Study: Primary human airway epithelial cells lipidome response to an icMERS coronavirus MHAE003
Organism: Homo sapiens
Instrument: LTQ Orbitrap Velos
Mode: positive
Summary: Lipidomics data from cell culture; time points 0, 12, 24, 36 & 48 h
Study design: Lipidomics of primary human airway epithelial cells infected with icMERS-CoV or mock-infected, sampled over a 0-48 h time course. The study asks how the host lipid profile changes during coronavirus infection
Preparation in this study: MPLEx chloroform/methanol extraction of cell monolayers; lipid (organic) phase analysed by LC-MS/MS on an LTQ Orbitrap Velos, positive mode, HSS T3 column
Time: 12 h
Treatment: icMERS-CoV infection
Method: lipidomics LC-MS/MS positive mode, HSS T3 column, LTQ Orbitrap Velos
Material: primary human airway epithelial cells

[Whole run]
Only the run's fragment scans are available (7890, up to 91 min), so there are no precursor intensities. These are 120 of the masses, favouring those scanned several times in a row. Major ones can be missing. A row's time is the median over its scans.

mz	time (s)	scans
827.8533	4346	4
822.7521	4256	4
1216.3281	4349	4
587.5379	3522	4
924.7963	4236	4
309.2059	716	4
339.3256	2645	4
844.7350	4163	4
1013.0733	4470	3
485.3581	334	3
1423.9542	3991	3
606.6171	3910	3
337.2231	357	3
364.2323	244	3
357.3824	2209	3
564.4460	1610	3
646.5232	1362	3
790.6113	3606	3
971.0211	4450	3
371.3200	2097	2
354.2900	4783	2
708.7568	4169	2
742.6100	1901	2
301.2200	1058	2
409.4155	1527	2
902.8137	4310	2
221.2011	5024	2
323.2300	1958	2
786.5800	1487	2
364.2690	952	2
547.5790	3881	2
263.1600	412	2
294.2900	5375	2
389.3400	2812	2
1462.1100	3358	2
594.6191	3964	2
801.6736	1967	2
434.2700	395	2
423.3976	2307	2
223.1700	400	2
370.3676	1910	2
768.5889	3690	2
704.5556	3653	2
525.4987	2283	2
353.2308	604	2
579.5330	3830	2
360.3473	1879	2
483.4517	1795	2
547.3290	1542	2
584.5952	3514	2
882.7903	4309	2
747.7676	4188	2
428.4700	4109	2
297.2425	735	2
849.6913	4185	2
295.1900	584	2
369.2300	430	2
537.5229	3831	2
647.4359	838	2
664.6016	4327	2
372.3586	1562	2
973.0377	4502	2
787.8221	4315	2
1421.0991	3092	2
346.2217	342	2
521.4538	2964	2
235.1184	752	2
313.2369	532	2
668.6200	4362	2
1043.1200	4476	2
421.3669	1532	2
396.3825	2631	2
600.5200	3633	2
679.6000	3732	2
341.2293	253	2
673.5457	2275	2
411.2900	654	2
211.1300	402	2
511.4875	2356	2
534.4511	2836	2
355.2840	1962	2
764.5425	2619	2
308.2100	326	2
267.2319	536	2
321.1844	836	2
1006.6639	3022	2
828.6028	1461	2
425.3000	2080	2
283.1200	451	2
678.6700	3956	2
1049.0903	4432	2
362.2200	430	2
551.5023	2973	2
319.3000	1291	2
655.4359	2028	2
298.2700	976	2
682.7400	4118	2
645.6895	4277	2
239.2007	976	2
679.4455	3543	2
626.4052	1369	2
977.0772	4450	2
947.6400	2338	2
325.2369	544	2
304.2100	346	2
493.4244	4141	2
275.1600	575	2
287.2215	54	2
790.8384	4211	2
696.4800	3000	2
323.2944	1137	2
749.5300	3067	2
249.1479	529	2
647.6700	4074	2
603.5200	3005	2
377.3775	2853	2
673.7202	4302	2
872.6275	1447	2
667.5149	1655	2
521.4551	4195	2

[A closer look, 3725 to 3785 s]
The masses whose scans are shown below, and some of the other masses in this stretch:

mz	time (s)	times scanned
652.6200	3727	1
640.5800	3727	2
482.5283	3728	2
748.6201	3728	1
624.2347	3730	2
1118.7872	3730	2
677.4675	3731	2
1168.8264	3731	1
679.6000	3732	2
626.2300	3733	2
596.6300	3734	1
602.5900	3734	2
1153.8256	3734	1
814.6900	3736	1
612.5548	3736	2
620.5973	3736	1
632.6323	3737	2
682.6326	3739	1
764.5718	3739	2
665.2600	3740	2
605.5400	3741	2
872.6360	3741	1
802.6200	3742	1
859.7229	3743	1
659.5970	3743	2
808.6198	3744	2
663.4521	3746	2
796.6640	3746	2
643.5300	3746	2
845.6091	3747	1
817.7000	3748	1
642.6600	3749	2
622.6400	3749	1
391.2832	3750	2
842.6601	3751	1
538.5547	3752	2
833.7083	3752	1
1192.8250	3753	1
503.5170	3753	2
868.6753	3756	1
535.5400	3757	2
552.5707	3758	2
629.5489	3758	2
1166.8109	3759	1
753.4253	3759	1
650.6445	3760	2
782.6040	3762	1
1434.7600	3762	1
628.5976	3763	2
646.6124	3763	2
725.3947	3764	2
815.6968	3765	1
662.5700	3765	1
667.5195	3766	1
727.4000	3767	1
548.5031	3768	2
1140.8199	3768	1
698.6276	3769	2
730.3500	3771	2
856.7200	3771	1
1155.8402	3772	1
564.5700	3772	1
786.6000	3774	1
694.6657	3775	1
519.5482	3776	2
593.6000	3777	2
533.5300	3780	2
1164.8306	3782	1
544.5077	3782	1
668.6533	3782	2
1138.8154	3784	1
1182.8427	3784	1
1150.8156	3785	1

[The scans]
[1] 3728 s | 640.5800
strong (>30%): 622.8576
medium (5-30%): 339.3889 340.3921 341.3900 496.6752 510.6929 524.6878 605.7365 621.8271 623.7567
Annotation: Reads as inorganic or metal-containing ion.

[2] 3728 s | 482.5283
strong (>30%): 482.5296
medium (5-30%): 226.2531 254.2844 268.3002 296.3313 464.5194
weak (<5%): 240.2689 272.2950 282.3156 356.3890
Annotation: C32H68NO+; most likely C32H67NO as [M+H]+. No structure assigned. Likely class: Organonitrogen compounds.
Structure candidates for C32H67NO [M+H]+, most likely first: CCCCCCCCCCCCCCCCCC[NH+]([O-])CCCCCCCCCCCCCC (in silico): 0.07; N,N-dihexadecylhydroxylamine, CCCCCCCCCCCCCCCCN(O)CCCCCCCCCCCCCCCC: 0.06; none of these: 0.87
Annotated peaks: 226.2531 C15H32N+; 240.2689 C16H34N+; 254.2844 C17H36N+; 268.3002 C18H38N+; 272.2950 C17H38NO+; 282.3156 C19H40N+; 296.3313 C20H42N+; 356.3890 C23H50NO+; 464.5194 C32H66N+ (loss of H2O); 482.5296 precursor

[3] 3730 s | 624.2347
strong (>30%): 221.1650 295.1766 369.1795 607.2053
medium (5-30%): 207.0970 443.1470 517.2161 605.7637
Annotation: Reads as siloxane background ion. This scan alone may not settle the call.

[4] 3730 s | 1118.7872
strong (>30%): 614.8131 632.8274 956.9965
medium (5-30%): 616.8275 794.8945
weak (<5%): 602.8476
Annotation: Composition C60H112NO17+; not identified further. This scan alone may not settle the call. Some main peaks are unassigned, so the spectrum may be mixed.

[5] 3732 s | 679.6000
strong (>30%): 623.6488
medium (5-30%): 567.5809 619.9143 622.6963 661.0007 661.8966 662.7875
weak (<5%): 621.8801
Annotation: Reads as inorganic or metal-containing ion.

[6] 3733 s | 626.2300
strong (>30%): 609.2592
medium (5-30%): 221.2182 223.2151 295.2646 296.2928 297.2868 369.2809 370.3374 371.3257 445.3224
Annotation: Reads as siloxane background ion. This scan alone may not settle the call.

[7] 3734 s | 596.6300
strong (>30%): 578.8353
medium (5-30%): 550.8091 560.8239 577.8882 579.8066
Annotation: Tentative composition C39H82NO2+. This scan alone may not settle the call.

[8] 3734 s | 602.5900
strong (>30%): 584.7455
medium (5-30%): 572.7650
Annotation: Reads as inorganic or metal-containing ion. This scan alone may not settle the call.

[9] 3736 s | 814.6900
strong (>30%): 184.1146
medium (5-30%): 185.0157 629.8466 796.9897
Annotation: Tentative composition C51H92NO6+. Some main peaks are unassigned, so the spectrum may be mixed.

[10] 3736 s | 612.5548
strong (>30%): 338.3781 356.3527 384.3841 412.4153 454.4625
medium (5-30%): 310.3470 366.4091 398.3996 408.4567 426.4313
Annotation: Tentative composition C37H74NO5+.
Annotated peaks: 310.3470 C21H44N+; 338.3781 C23H48N+; 356.3527 C22H46NO2+; 366.4091 C25H52N+; 384.3841 C24H50NO2+; 398.3996 C25H52NO2+; 408.4567 C28H58N+; 412.4153 C26H54NO2+; 426.4313 C27H56NO2+; 454.4625 C29H60NO2+

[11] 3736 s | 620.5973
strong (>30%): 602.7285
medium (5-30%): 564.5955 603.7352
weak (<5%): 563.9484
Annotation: Reads as inorganic or metal-containing ion.

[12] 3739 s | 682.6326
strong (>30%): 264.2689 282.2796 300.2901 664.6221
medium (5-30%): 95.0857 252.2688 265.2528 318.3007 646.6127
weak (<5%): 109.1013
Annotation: A weak lead: Cer 42:1;O4, C42H83NO5, [M+H]+.
Annotated peaks: 95.0857 C7H11+; 109.1013 C8H13+; 252.2688 C17H34N+; 264.2689 C18H34N+; 265.2528 C18H33O+; 282.2796 C18H36NO+; 300.2901 C18H38NO2+; 318.3007 C18H40NO3+; 646.6127 C42H80NO3+ (loss of 2 H2O); 664.6221 C42H82NO4+ (loss of H2O)

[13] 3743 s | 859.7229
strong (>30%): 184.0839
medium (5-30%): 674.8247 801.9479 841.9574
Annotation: Likely the lipid SM 44:1;O3 (C49H99N2O7P, [M+H]+). This scan alone may not settle the call.
Annotated peaks: 184.0839 C8H12N2O3+•

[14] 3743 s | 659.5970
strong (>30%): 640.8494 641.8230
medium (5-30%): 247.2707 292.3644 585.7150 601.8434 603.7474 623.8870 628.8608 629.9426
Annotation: Reads as inorganic or metal-containing ion.

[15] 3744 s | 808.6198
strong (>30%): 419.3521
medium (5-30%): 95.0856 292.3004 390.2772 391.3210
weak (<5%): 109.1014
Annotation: Tentative composition C47H87NO7P+. Likely class: Glycerophospholipids.
Annotated peaks: 95.0856 C7H11+; 109.1014 C8H13+; 292.3004 C20H38N+; 390.2772 C20H41NO4P+; 391.3210 C25H43O3+; 419.3521 C27H47O3+

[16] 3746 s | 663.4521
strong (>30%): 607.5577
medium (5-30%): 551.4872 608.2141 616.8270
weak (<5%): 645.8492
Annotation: Composition C42H64O4P+; not identified further. This scan alone may not settle the call. Some main peaks are unassigned, so the spectrum may be mixed.

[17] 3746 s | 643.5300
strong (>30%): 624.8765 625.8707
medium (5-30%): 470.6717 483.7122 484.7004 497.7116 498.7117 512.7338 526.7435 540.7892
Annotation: Reads as inorganic or metal-containing ion.

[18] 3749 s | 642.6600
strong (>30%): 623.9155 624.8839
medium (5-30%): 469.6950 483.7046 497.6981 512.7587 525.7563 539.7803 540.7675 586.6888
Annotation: Reads as inorganic or metal-containing ion.

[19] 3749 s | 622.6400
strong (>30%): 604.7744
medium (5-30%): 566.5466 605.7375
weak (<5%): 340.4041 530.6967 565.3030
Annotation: Reads as inorganic or metal-containing ion.

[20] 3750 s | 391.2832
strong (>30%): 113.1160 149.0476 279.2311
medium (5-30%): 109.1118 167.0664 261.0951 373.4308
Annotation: Composition C24H39O4+; not identified further. This scan alone may not settle the call.

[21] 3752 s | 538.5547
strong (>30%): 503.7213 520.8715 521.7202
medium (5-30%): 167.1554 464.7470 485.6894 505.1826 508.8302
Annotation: Tentative composition C35H72NO2+. Some main peaks are unassigned, so the spectrum may be mixed.

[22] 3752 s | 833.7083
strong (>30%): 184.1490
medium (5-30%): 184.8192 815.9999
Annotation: Tentative composition C47H98N2O7P+. This scan alone may not settle the call. Some main peaks are unassigned, so the spectrum may be mixed.

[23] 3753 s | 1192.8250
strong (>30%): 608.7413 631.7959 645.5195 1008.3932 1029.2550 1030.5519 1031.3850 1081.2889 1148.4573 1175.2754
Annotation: Tentative composition C60H110N11O13+.

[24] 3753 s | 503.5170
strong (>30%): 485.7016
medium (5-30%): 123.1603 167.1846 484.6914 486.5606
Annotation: Reads as inorganic or metal-containing ion.

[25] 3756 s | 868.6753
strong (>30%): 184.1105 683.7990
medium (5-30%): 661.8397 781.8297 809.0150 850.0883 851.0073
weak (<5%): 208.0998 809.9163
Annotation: A weak lead: PC 42:3, C50H94NO8P, [M+H]+. This scan alone may not settle the call.
Annotated peaks: 184.1105 C6H19NO3P+

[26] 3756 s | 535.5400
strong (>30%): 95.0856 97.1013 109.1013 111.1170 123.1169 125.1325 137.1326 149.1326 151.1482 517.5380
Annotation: Fragments with one fitting formula: 151.1482 C11H19+, 149.1326 C11H17+, 137.1326 C10H17+, 125.1325 C9H17+, 123.1169 C9H15+, 111.1170 C8H15+, 109.1013 C8H13+, 97.1013 C7H13+, 95.0856 C7H11+.

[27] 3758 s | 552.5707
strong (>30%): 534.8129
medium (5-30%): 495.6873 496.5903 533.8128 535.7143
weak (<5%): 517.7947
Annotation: Tentative composition C36H74NO2+.

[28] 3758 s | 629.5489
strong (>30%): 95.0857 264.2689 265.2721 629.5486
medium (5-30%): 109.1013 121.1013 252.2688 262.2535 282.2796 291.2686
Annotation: Reads as inorganic or metal-containing ion. This scan alone may not settle the call.

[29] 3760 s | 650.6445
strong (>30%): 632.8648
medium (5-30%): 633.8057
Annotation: Composition C42H84NO3+; not identified further. This scan alone may not settle the call. Some main peaks are unassigned, so the spectrum may be mixed.

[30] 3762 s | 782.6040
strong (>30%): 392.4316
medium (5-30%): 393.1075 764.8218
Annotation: Tentative composition C45H85NO7P+. This scan alone may not settle the call. Some main peaks are unassigned, so the spectrum may be mixed.

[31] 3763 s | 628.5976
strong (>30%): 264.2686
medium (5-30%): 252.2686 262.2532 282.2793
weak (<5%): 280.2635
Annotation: C42H78NO2+; most likely C42H79NO3 as [M+H-H2O]+. No structure assigned.
Annotated peaks: 252.2686 C17H34N+; 262.2532 C18H32N+; 264.2686 C18H34N+; 280.2635 C18H34NO+; 282.2793 C18H36NO+

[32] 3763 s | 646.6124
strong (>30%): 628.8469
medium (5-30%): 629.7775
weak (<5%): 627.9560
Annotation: Reads as inorganic or metal-containing ion.

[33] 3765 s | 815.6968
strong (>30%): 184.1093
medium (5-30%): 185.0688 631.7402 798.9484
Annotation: Likely the lipid SM 42:1;O2 (C47H96N2O6P, [M]+).
Annotated peaks: 184.1093 C6H19NO3P+; 185.0688 C4H14N2O4P+

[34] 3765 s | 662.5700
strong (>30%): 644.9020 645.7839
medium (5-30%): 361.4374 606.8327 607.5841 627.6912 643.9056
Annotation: Composition C41H76NO5+; not identified further. This scan alone may not settle the call.

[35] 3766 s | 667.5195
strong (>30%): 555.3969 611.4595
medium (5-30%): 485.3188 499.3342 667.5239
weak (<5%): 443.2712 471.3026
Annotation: Tentative composition C43H72O3P+.
Annotated peaks: 443.2712 C27H40O3P+; 471.3026 C29H44O3P+; 485.3188 C30H46O3P+; 499.3342 C31H48O3P+; 555.3969 C35H56O3P+; 611.4595 C39H64O3P+ (loss of C4H8); 667.5239 precursor

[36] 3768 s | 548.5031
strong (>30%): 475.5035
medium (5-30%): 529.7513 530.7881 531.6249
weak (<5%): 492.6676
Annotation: Tentative composition C35H66NO3+. This scan alone may not settle the call. Some main peaks are unassigned, so the spectrum may be mixed.

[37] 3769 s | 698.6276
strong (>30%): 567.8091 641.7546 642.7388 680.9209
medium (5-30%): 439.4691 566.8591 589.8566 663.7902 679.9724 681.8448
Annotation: Reads as inorganic or metal-containing ion.

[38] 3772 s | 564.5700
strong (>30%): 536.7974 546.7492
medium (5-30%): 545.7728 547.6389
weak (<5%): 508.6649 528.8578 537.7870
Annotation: Reads as inorganic or metal-containing ion.

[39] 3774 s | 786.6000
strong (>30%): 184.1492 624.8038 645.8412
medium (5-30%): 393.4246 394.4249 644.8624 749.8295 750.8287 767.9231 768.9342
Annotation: Tentative composition C44H85NO8P+. Some main peaks are unassigned, so the spectrum may be mixed.

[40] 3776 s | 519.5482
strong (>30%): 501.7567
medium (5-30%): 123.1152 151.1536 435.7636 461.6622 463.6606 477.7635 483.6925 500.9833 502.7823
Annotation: Reads as inorganic or metal-containing ion.

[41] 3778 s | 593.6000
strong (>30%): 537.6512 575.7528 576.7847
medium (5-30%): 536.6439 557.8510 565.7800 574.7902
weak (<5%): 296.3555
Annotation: Reads as inorganic or metal-containing ion.

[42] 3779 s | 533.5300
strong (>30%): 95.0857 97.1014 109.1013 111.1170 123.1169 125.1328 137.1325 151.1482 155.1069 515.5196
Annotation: Composition C36H69O2+; not identified further.
Annotated peaks: 95.0857 C7H11+; 97.1014 C7H13+; 109.1013 C8H13+; 111.1170 C8H15+; 123.1169 C9H15+; 125.1328 C9H17+; 137.1325 C10H17+; 151.1482 C11H19+; 155.1069 C9H15O2+; 515.5196 C36H67O+ (loss of H2O)

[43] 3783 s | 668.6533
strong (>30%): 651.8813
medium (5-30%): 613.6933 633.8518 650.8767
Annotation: Reads as inorganic or metal-containing ion.

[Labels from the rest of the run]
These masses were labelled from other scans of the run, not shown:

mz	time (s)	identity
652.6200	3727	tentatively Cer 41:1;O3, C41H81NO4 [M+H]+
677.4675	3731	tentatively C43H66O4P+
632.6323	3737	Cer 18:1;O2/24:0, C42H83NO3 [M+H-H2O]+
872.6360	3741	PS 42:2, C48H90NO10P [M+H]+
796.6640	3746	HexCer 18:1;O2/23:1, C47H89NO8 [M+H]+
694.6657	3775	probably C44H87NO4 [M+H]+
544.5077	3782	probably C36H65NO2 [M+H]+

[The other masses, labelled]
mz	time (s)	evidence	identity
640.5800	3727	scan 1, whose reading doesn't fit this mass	unknown
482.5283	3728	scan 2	probably C32H67NO [M+H]+
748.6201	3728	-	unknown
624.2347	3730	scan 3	probably a siloxane background ion
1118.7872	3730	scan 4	probably C60H112NO17+ (the spectrum may be mixed)
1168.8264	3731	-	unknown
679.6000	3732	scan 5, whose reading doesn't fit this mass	unknown
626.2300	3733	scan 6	probably a siloxane background ion
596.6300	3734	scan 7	tentatively C39H82NO2+
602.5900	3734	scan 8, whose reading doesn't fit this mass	unknown
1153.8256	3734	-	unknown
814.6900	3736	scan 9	tentatively C51H92NO6+ (the spectrum may be mixed)
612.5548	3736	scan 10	tentatively C37H74NO5+
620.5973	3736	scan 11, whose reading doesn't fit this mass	unknown
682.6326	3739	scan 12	tentatively Cer 42:1;O4, C42H83NO5 [M+H]+
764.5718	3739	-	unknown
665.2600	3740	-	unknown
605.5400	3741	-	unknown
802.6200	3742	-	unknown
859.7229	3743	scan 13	likely SM 44:1;O3, C49H99N2O7P [M+H]+
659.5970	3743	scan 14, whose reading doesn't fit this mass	unknown
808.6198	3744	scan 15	tentatively C47H87NO7P+
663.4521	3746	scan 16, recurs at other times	probably C42H64O4P+ (the spectrum may be mixed) (perhaps background, or a peak's tail)
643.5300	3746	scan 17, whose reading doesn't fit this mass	unknown
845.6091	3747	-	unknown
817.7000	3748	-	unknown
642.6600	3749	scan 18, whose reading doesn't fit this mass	unknown
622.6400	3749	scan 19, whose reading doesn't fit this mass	unknown
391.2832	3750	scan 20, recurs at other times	probably C24H39O4+ (perhaps background, or a peak's tail)
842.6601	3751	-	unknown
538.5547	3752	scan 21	tentatively C35H72NO2+ (the spectrum may be mixed)
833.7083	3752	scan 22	tentatively C47H98N2O7P+ (the spectrum may be mixed)
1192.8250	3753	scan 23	tentatively C60H110N11O13+
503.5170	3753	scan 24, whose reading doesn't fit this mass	unknown
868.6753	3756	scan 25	tentatively PC 42:3, C50H94NO8P [M+H]+
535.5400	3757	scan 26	unknown
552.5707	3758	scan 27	tentatively C36H74NO2+
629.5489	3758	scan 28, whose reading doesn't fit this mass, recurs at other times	unknown (perhaps background, or a peak's tail)
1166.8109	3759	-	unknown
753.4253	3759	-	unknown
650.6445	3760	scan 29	probably C42H84NO3+ (the spectrum may be mixed)
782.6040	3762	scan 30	tentatively C45H85NO7P+ (the spectrum may be mixed)
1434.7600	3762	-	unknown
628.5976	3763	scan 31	probably C42H79NO3 [M+H-H2O]+
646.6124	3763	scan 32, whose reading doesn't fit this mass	unknown
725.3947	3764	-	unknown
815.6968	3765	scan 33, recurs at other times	likely SM 42:1;O2, C47H96N2O6P [M]+ (perhaps background, or a peak's tail)
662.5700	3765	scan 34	probably C41H76NO5+
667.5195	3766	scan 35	tentatively C43H72O3P+
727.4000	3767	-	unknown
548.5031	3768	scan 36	tentatively C35H66NO3+ (the spectrum may be mixed)
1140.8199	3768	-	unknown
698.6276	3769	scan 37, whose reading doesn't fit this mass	unknown
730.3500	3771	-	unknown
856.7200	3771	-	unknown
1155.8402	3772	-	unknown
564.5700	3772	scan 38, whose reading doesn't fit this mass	unknown
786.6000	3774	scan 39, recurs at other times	tentatively C44H85NO8P+ (the spectrum may be mixed) (perhaps background, or a peak's tail)
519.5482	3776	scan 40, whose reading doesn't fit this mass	unknown
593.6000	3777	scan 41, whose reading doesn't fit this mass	unknown
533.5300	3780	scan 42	C36H69O2+
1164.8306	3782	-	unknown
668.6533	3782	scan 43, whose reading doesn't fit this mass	unknown
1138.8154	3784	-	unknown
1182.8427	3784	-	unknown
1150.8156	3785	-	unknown